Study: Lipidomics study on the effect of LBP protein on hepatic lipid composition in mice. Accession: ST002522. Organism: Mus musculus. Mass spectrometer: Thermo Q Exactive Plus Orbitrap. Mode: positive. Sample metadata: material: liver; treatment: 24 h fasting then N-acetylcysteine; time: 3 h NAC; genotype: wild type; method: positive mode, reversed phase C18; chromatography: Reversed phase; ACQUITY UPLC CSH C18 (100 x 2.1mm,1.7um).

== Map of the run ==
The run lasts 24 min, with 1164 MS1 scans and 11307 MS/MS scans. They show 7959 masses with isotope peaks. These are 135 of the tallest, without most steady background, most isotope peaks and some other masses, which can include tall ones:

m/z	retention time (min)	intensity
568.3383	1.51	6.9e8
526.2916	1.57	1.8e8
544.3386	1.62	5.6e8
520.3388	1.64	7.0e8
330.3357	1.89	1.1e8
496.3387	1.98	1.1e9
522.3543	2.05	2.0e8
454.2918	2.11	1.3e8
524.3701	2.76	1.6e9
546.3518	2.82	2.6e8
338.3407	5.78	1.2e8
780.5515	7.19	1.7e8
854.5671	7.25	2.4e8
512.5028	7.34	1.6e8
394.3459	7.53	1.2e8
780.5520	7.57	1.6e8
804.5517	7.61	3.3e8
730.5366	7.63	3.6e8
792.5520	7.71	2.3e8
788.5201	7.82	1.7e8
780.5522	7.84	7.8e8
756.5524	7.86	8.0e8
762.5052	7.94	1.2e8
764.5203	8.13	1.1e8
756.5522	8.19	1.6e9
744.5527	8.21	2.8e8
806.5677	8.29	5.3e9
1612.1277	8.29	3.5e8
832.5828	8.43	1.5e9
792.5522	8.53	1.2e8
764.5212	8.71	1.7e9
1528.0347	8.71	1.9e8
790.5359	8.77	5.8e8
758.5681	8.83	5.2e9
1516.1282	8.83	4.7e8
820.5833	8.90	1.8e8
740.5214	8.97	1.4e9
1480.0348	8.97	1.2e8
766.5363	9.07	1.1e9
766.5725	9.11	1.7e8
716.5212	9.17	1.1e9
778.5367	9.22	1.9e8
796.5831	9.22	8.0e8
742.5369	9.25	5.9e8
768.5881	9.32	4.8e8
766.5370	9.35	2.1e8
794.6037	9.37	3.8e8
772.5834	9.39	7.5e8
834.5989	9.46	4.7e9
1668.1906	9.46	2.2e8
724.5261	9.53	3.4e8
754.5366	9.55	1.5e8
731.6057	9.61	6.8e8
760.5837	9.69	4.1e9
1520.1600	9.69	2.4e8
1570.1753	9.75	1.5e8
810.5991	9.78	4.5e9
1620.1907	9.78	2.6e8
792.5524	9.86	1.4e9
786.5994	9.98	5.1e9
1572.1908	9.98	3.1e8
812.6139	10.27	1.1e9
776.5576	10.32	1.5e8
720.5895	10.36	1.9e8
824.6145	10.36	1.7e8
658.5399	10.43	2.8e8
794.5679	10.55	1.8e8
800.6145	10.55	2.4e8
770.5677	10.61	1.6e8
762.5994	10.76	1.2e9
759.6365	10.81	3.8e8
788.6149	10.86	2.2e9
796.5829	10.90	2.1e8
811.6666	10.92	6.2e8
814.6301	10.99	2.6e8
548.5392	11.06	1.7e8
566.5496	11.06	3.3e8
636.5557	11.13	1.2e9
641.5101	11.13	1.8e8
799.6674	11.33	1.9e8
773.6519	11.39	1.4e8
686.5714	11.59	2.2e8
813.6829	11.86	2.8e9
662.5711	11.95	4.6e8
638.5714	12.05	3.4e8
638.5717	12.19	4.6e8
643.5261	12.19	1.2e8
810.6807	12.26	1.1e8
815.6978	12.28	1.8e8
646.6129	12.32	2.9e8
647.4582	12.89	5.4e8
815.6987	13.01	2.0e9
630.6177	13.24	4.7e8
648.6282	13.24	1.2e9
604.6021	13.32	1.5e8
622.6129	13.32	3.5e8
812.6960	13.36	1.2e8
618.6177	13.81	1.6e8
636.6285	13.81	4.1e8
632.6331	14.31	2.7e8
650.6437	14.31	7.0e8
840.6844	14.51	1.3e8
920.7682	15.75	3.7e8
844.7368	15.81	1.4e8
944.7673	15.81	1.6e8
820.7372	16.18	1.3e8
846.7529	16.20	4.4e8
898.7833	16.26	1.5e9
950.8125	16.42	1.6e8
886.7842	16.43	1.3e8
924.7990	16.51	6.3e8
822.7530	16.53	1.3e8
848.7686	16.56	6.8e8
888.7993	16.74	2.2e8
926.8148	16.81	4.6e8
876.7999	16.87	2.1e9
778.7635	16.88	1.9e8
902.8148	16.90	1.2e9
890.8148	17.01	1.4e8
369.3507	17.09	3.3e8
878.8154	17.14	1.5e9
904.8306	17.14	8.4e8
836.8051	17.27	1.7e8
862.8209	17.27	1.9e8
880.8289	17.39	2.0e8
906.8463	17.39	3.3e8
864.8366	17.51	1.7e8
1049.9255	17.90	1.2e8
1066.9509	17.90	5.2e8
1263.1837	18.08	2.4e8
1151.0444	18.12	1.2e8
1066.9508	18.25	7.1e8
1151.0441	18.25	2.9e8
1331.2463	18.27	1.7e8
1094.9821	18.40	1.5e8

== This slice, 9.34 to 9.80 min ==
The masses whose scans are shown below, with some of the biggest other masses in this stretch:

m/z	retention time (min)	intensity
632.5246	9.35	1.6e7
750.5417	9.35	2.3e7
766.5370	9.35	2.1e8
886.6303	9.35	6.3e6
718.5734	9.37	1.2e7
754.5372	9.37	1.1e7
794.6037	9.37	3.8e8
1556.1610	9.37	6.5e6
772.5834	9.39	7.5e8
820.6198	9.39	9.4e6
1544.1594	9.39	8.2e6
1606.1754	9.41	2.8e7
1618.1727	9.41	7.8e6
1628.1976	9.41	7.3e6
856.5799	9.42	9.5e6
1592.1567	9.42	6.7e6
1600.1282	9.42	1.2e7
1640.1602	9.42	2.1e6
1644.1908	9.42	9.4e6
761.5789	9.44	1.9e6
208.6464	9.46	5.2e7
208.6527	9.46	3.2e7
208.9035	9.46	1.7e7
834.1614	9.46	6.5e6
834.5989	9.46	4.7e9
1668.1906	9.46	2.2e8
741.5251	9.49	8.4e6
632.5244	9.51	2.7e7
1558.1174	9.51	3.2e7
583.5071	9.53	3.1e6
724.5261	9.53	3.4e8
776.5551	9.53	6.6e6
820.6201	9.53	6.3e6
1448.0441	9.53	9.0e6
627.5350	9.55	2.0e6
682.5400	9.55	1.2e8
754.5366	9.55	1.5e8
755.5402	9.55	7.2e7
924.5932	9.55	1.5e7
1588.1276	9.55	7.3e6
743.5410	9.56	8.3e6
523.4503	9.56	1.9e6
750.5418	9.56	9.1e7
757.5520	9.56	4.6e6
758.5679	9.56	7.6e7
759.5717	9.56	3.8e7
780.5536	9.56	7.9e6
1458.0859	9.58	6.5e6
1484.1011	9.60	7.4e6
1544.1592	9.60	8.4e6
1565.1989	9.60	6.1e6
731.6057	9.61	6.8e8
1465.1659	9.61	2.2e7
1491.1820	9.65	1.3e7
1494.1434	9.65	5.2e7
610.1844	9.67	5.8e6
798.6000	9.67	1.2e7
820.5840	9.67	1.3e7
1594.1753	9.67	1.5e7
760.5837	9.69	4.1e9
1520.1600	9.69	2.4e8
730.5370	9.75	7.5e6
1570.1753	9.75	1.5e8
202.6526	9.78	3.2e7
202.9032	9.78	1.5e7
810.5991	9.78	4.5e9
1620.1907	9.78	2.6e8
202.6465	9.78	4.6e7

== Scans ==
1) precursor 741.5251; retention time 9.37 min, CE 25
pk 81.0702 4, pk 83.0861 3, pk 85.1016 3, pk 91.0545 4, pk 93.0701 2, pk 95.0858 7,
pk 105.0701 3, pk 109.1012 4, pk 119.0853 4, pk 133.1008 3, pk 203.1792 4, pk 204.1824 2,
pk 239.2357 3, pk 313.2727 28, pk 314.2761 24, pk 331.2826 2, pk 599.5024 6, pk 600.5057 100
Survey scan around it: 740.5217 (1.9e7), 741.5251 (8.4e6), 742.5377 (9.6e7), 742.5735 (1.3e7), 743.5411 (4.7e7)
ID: Ion formula C41H75NO8P+; adduct and structure open. Likely class: Glycerophospholipids. The selected precursor is its M+1 isotope peak.

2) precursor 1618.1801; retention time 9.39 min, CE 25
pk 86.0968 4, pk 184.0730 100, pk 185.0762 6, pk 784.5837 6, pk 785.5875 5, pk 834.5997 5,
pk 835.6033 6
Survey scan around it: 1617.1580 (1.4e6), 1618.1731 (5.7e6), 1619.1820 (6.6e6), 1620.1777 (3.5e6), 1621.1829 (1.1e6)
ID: Tentative composition C90H168N2NaO16P2+.
Peaks: 86.0968 C5H12N+

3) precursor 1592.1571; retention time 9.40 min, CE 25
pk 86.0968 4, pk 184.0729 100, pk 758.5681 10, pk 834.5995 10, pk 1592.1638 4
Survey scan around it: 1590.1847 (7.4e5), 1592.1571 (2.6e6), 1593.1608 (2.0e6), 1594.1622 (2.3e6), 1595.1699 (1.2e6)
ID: Tentative composition C90H165N2O16P2+.
Peaks: 1592.1638 precursor | 184.0729 C5H15NO4P+ | 86.0968 C5H12N+

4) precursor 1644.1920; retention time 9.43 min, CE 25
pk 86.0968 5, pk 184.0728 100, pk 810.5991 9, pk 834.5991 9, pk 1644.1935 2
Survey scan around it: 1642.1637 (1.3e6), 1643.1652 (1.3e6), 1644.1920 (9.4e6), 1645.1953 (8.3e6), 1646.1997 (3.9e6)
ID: Tentative composition C94H169N2O16P2+.
Peaks: 1644.1935 precursor | 184.0728 C5H15NO4P+ | 86.0968 C5H12N+

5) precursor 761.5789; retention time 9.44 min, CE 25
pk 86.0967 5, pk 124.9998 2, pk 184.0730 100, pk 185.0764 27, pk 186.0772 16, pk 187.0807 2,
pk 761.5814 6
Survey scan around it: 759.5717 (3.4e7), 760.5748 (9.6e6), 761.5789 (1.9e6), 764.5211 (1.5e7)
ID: Ion formula C41H82N2O8P+; adduct and structure open. This ion alone may not settle the call.
Peaks: 761.5814 precursor | 184.0730 C5H15NO4P+ | 86.0967 C5H12N+

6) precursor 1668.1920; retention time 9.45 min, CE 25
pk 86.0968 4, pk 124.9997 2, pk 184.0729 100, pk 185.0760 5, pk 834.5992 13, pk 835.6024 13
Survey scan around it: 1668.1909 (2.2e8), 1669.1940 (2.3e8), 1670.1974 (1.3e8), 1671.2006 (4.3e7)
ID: [2M+H]+ of PC 40:6, C48H84NO8P. This ion alone may not settle the call.
Peaks: 184.0729 C5H15NO4P+ | 86.0968 C5H12N+

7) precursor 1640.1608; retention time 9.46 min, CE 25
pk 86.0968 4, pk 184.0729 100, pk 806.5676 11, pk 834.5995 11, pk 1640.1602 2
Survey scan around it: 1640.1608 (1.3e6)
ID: Tentative composition C94H165N2O16P2+.
Peaks: 1640.1602 precursor | 184.0729 C5H15NO4P+ | 86.0968 C5H12N+

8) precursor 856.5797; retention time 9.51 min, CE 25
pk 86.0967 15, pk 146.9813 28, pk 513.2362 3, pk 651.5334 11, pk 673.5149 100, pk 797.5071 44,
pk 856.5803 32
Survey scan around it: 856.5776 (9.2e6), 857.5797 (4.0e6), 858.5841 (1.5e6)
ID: A weak lead: PC 40:6, C48H84NO8P, [M+Na]+.
Peaks: 856.5803 precursor | 797.5071 C45H75NaO8P+ (loss of C3H9N) | 146.9813 C2H5NaO4P+ | 86.0967 C5H12N+

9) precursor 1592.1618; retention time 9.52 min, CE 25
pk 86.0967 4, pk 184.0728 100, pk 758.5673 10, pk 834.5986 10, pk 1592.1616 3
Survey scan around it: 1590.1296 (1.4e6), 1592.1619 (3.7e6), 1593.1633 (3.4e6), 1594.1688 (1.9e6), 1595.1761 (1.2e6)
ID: Tentative composition C90H165N2O16P2+.
Peaks: 1592.1616 precursor | 184.0728 C5H15NO4P+ | 86.0967 C5H12N+

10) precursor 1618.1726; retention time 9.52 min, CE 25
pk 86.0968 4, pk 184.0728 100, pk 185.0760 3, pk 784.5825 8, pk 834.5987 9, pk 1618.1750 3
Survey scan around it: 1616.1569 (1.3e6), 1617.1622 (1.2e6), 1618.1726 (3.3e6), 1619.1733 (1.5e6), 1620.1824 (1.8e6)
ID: Tentative composition C90H168N2NaO16P2+.
Peaks: 1618.1750 precursor | 86.0968 C5H12N+

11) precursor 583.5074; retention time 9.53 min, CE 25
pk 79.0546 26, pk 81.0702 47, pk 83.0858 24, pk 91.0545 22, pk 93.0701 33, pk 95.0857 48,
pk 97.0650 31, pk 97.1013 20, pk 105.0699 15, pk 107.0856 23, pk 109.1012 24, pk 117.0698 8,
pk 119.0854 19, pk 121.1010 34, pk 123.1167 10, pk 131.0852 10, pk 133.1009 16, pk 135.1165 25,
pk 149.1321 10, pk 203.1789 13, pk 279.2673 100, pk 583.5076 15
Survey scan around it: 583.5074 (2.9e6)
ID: Tentative composition C39H67O3+. This ion alone may not settle the call.
Peaks: 583.5076 precursor | 203.1789 C15H23+ | 149.1321 C11H17+ | 135.1165 C10H15+ | 133.1009 C10H13+ | 131.0852 C10H11+ | 123.1167 C9H15+ | 121.1010 C9H13+ | 119.0854 C9H11+ | 117.0698 C9H9+ | 109.1012 C8H13+ | 107.0856 C8H11+ | 105.0699 C8H9+ | 97.1013 C7H13+ | 97.0650 C6H9O+ | 95.0857 C7H11+ | 93.0701 C7H9+ | 91.0545 C7H7+ | 83.0858 C6H11+ | 81.0702 C6H9+ | 79.0546 C6H7+

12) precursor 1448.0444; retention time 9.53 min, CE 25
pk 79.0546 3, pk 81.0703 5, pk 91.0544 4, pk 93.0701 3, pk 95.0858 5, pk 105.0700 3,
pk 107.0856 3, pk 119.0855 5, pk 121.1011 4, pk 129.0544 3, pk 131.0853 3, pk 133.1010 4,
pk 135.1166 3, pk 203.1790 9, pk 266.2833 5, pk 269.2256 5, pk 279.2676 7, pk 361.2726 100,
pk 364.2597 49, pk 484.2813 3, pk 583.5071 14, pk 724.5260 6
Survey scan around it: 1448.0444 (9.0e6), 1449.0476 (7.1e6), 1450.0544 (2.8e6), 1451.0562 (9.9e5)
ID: Ion formula C82H149N2O14P2+; adduct and structure open. This ion alone may not settle the call.

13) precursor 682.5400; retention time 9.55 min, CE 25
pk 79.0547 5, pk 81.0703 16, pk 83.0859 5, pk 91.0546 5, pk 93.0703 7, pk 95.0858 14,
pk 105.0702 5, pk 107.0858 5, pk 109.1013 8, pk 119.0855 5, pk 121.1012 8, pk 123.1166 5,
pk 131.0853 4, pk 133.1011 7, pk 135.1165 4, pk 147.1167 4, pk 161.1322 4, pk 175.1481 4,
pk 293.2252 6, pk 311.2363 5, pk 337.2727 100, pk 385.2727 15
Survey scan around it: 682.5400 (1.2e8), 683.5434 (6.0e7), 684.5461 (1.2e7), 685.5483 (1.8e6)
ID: C43H68O5, seen as [M+NH4]+: DG 18:2_22:6. (diacylglycerol).
Peaks: 385.2727 C25H37O3+ | 311.2363 C22H31O+ | 175.1481 C13H19+ | 161.1322 C12H17+ | 147.1167 C11H15+ | 133.1011 C10H13+ | 131.0853 C10H11+ | 123.1166 C9H15+ | 121.1012 C9H13+ | 119.0855 C9H11+ | 109.1013 C8H13+ | 107.0858 C8H11+ | 105.0702 C8H9+ | 95.0858 C7H11+ | 93.0703 C7H9+ | 83.0859 C6H11+ | 81.0703 C6H9+ | 79.0547 C6H7+

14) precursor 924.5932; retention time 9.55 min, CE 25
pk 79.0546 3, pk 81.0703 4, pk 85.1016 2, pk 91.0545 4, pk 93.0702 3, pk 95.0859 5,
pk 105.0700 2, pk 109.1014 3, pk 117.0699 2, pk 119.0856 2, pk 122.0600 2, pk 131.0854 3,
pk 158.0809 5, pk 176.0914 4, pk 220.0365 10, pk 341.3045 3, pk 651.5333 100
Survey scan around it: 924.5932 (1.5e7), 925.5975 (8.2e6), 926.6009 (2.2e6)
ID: Tentative composition C50H87NO12P+.
Peaks: 220.0365 C7H11NO5P+ | 158.0809 C7H12NO3+ | 95.0859 C7H11+ | 81.0703 C6H9+

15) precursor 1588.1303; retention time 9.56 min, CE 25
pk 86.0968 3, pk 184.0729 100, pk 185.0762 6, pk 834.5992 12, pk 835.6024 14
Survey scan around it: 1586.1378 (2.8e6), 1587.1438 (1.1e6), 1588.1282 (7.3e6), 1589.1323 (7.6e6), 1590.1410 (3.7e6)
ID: Tentative composition C90H161N2O16P2+.
Peaks: 184.0729 C5H15NO4P+

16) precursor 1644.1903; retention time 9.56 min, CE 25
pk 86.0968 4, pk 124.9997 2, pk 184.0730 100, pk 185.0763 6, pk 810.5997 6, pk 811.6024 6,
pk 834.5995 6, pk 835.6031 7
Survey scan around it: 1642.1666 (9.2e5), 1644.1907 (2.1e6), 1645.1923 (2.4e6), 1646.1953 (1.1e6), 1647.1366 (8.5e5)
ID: Tentative composition C94H169N2O16P2+.
Peaks: 184.0730 C5H15NO4P+ | 86.0968 C5H12N+

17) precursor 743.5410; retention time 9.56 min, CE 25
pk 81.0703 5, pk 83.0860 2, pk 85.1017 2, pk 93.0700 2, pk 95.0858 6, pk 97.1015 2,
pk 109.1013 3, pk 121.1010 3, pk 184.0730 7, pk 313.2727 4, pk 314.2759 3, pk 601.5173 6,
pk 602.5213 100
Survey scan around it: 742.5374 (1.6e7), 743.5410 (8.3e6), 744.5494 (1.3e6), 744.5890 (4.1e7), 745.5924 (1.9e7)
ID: Ion formula C41H77NO8P+; adduct and structure open. Likely class: Glycerophospholipids. The selected precursor is its M+1 isotope peak.

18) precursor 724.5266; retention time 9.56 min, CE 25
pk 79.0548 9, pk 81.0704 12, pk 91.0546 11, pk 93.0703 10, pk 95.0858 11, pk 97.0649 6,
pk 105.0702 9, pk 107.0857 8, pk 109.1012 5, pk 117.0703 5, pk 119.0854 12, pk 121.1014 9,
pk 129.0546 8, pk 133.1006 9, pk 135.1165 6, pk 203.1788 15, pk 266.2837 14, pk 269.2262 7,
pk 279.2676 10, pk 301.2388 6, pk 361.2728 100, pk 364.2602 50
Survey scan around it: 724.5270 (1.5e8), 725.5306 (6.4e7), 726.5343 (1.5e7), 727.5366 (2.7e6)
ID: Ion formula C41H75NO7P+; adduct and structure open. Likely class: Glycerophospholipids.
Peaks: 364.2602 C18H39NO4P+ | 361.2728 C23H37O3+ | 301.2388 C17H33O4+ | 279.2676 C19H35O+ | 269.2262 C20H29+ | 266.2837 C18H36N+ | 203.1788 C15H23+ | 135.1165 C10H15+ | 133.1006 C10H13+ | 129.0546 C6H9O3+ | 121.1014 C9H13+ | 119.0854 C9H11+ | 117.0703 C9H9+ | 109.1012 C8H13+ | 107.0857 C8H11+ | 105.0702 C8H9+ | 97.0649 C6H9O+ | 95.0858 C7H11+ | 93.0703 C7H9+ | 91.0546 C7H7+ | 81.0704 C6H9+ | 79.0548 C6H7+

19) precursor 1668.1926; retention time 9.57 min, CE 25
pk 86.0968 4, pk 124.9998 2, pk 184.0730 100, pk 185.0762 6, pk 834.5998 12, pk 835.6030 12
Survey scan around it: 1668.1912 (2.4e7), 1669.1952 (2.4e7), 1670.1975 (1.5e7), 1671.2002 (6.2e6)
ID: A weak lead: PC 40:6, C48H84NO8P, [2M+H]+. This ion alone may not settle the call.
Peaks: 184.0730 C5H15NO4P+ | 86.0968 C5H12N+

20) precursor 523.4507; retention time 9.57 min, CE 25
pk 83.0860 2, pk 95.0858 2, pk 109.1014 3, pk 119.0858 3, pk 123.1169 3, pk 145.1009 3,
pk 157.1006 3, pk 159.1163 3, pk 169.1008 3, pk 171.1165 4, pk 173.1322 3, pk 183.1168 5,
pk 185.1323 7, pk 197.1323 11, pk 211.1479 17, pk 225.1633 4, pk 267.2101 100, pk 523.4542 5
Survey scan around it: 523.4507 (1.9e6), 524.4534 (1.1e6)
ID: Ion formula C36H59O2+; adduct and structure open.
Peaks: 523.4542 precursor | 267.2101 C20H27+ | 211.1479 C16H19+ | 197.1323 C15H17+ | 185.1323 C14H17+ | 183.1168 C14H15+ | 171.1165 C13H15+

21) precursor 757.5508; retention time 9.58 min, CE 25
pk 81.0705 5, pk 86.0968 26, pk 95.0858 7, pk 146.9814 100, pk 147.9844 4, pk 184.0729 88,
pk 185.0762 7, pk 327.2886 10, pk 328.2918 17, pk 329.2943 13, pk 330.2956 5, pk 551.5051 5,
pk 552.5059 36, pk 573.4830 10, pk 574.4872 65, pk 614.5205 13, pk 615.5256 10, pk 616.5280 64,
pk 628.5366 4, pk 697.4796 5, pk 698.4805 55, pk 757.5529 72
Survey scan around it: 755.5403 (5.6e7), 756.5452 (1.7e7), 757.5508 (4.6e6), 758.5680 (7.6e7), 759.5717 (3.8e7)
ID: Tentative composition C41H78N2O8P+. This ion alone may not settle the call.
Peaks: 757.5529 precursor | 697.4796 C39H70O8P+ (loss of C2H8N2) | 329.2943 C22H37N2+ | 327.2886 C20H39O3+ | 184.0729 C5H15NO4P+ | 95.0858 C7H11+ | 86.0968 C5H12N+ | 81.0705 C6H9+

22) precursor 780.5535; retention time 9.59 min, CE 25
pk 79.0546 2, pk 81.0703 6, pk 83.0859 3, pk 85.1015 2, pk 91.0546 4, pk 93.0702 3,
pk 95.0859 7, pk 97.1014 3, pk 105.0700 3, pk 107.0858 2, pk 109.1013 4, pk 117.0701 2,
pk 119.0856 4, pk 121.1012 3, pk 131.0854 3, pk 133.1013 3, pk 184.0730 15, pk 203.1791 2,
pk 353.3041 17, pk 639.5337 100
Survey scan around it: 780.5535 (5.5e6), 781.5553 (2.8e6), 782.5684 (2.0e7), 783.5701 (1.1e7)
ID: Ion formula C44H79NO8P+; adduct and structure open.

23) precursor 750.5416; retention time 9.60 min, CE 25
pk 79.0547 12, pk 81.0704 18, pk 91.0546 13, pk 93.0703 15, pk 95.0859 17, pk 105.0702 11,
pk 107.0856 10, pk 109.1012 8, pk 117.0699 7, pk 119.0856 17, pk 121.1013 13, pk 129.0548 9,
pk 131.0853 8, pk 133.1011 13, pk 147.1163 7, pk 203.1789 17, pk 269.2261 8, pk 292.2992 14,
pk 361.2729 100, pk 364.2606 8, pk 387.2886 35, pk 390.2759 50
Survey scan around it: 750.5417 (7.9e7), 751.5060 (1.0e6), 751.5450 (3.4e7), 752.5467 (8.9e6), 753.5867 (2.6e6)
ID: [M+H]+ of PE O-38:6, C43H76NO7P.
Peaks: 390.2759 C20H41NO4P+ | 387.2886 C25H39O3+ | 364.2606 C18H39NO4P+ | 361.2729 C23H37O3+ | 292.2992 C20H38N+ | 269.2261 C20H29+ | 203.1789 C15H23+ | 147.1163 C11H15+ | 133.1011 C10H13+ | 131.0853 C10H11+ | 129.0548 C6H9O3+ | 121.1013 C9H13+ | 119.0856 C9H11+ | 117.0699 C9H9+ | 109.1012 C8H13+ | 107.0856 C8H11+ | 105.0702 C8H9+ | 95.0859 C7H11+ | 93.0703 C7H9+ | 91.0546 C7H7+ | 81.0704 C6H9+ | 79.0547 C6H7+

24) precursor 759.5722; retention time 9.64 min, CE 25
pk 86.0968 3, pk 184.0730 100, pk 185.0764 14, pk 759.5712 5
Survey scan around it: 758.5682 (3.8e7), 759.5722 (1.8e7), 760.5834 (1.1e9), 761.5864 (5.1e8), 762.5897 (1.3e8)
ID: [M+H]+ of PC 34:2, C42H80NO8P. The selected precursor is its M+1 isotope peak.

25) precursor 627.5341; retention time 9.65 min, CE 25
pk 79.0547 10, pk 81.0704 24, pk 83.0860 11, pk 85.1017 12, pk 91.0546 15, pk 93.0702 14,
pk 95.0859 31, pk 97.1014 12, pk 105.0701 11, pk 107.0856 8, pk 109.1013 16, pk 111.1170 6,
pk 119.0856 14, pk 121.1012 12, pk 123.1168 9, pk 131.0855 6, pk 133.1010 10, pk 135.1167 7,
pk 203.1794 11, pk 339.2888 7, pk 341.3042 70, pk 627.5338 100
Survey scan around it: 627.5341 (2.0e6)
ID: Ion C41H71O4+, likely [M+H-H2O]+ of C41H72O5; structure open. Likely class: Glycerolipids.
Peaks: 627.5338 precursor | 341.3042 C21H41O3+ | 339.2888 C21H39O3+ | 203.1794 C15H23+ | 135.1167 C10H15+ | 133.1010 C10H13+ | 131.0855 C10H11+ | 123.1168 C9H15+ | 121.1012 C9H13+ | 119.0856 C9H11+ | 111.1170 C8H15+ | 109.1013 C8H13+ | 107.0856 C8H11+ | 105.0701 C8H9+ | 97.1014 C7H13+ | 95.0859 C7H11+ | 93.0702 C7H9+ | 91.0546 C7H7+ | 85.1017 C6H13+ | 83.0860 C6H11+ | 81.0704 C6H9+ | 79.0547 C6H7+

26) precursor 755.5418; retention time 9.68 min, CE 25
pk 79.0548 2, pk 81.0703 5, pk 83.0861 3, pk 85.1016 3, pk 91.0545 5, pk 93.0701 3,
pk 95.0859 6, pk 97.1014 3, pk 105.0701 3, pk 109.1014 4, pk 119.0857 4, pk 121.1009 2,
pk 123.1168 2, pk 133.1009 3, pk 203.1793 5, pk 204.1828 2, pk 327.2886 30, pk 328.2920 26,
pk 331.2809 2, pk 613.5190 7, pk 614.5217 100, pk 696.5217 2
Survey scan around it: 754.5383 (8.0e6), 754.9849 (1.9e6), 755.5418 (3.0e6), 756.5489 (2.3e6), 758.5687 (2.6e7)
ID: Ion formula C42H77NO8P+; adduct and structure open. Likely class: Glycerophospholipids. The selected precursor is its M+1 isotope peak.

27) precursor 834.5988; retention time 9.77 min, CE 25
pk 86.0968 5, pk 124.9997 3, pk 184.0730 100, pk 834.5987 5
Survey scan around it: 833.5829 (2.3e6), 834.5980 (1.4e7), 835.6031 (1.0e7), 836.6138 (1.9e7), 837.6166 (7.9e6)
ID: This mass peaks at the same time as that of scan 6, and the two masses fit one molecule, C48H84NO8P, as [2M+H]+ there and [M+H]+ here. So this ion is probably C48H85NO8P+.
Peaks: 834.5987 precursor | 184.0730 C5H15NO4P+ | 86.0968 C5H12N+

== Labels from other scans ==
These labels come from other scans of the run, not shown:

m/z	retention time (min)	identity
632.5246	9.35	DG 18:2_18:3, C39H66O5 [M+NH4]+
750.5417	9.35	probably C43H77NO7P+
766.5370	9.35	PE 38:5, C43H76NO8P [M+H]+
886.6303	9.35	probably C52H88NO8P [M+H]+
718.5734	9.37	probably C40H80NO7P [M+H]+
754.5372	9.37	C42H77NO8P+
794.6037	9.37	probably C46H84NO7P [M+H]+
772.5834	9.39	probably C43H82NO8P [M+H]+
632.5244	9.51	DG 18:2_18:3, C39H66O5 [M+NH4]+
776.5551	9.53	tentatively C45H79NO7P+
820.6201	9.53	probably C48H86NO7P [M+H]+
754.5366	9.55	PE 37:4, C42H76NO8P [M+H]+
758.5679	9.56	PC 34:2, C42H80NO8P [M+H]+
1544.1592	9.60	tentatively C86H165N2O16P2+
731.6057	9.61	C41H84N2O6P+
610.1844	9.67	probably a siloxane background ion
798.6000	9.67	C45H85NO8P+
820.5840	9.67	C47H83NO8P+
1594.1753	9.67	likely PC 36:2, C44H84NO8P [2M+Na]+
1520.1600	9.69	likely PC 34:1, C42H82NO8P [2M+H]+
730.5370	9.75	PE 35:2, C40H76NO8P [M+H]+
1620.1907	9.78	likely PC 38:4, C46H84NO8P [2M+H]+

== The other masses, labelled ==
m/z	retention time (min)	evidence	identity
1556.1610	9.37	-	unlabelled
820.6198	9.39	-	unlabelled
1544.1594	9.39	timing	probably [2M+H]+ of the molecule that gives 772.5834 (C43H82NO8P)
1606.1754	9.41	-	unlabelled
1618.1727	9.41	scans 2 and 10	tentatively C90H168N2NaO16P2+
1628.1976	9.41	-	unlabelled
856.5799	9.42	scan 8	tentatively PC 40:6, C48H84NO8P [M+Na]+
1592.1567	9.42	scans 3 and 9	tentatively C90H165N2O16P2+
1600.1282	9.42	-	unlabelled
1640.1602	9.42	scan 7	tentatively C94H165N2O16P2+
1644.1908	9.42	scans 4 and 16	tentatively C94H169N2O16P2+
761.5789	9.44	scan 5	probably C41H82N2O8P+
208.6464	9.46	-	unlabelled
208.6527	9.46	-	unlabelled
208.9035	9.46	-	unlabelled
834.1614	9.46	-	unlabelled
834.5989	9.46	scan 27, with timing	probably [M+H]+ of the molecule that gives 1668.1906 (likely PC 40:6)
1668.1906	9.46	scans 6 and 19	likely PC 40:6, C48H84NO8P [2M+H]+
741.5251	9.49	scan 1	perhaps an isotope peak of C41H75NO8P+
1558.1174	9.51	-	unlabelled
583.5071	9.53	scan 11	tentatively C39H67O3+
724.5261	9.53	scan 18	C41H75NO7P+
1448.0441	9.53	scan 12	probably C82H149N2O14P2+
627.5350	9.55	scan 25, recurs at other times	probably C41H72O5 [M+H-H2O]+ (perhaps background, or a peak's tail)
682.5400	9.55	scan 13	putatively DG 18:2_22:6, C43H68O5 [M+NH4]+
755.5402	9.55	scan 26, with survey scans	probably an isotope peak of 754.5366
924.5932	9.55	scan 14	tentatively C50H87NO12P+
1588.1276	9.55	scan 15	tentatively C90H161N2O16P2+
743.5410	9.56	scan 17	perhaps an isotope peak of C41H77NO8P+
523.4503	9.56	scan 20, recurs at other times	C36H59O2+ (perhaps background, or a peak's tail)
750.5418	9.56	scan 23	PE O-38:6, C43H76NO7P [M+H]+
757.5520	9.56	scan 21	tentatively C41H78N2O8P+
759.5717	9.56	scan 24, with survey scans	probably an isotope peak of 758.5679
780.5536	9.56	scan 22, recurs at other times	probably C44H79NO8P+ (perhaps background, or a peak's tail)
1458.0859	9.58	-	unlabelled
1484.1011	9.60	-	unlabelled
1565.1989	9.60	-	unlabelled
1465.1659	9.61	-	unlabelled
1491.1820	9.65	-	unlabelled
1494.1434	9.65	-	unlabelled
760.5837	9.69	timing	probably [M+H]+ of the molecule that gives 1520.1600 (likely PC 34:1)
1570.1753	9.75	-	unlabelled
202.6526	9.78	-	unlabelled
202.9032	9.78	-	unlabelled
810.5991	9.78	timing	probably [M+H]+ of the molecule that gives 1620.1907 (likely PC 38:4)
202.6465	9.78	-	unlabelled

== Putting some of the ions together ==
- At 9.39 min, 2 masses probably come from one molecule, C43H82NO8P: 772.5834 [M+H]+ and 1544.1594 [2M+H]+.
- At 9.46 min, 2 masses probably come from one molecule, likely PC 40:6 (C48H84NO8P): 1668.1906 [2M+H]+ and 834.5989 [M+H]+.
- At 9.69 min, 2 masses probably come from one molecule, likely PC 34:1 (C42H82NO8P): 1520.1600 [2M+H]+ and 760.5837 [M+H]+.
- At 9.78 min, 2 masses probably come from one molecule, likely PC 38:4 (C46H84NO8P): 1620.1907 [2M+H]+ and 810.5991 [M+H]+.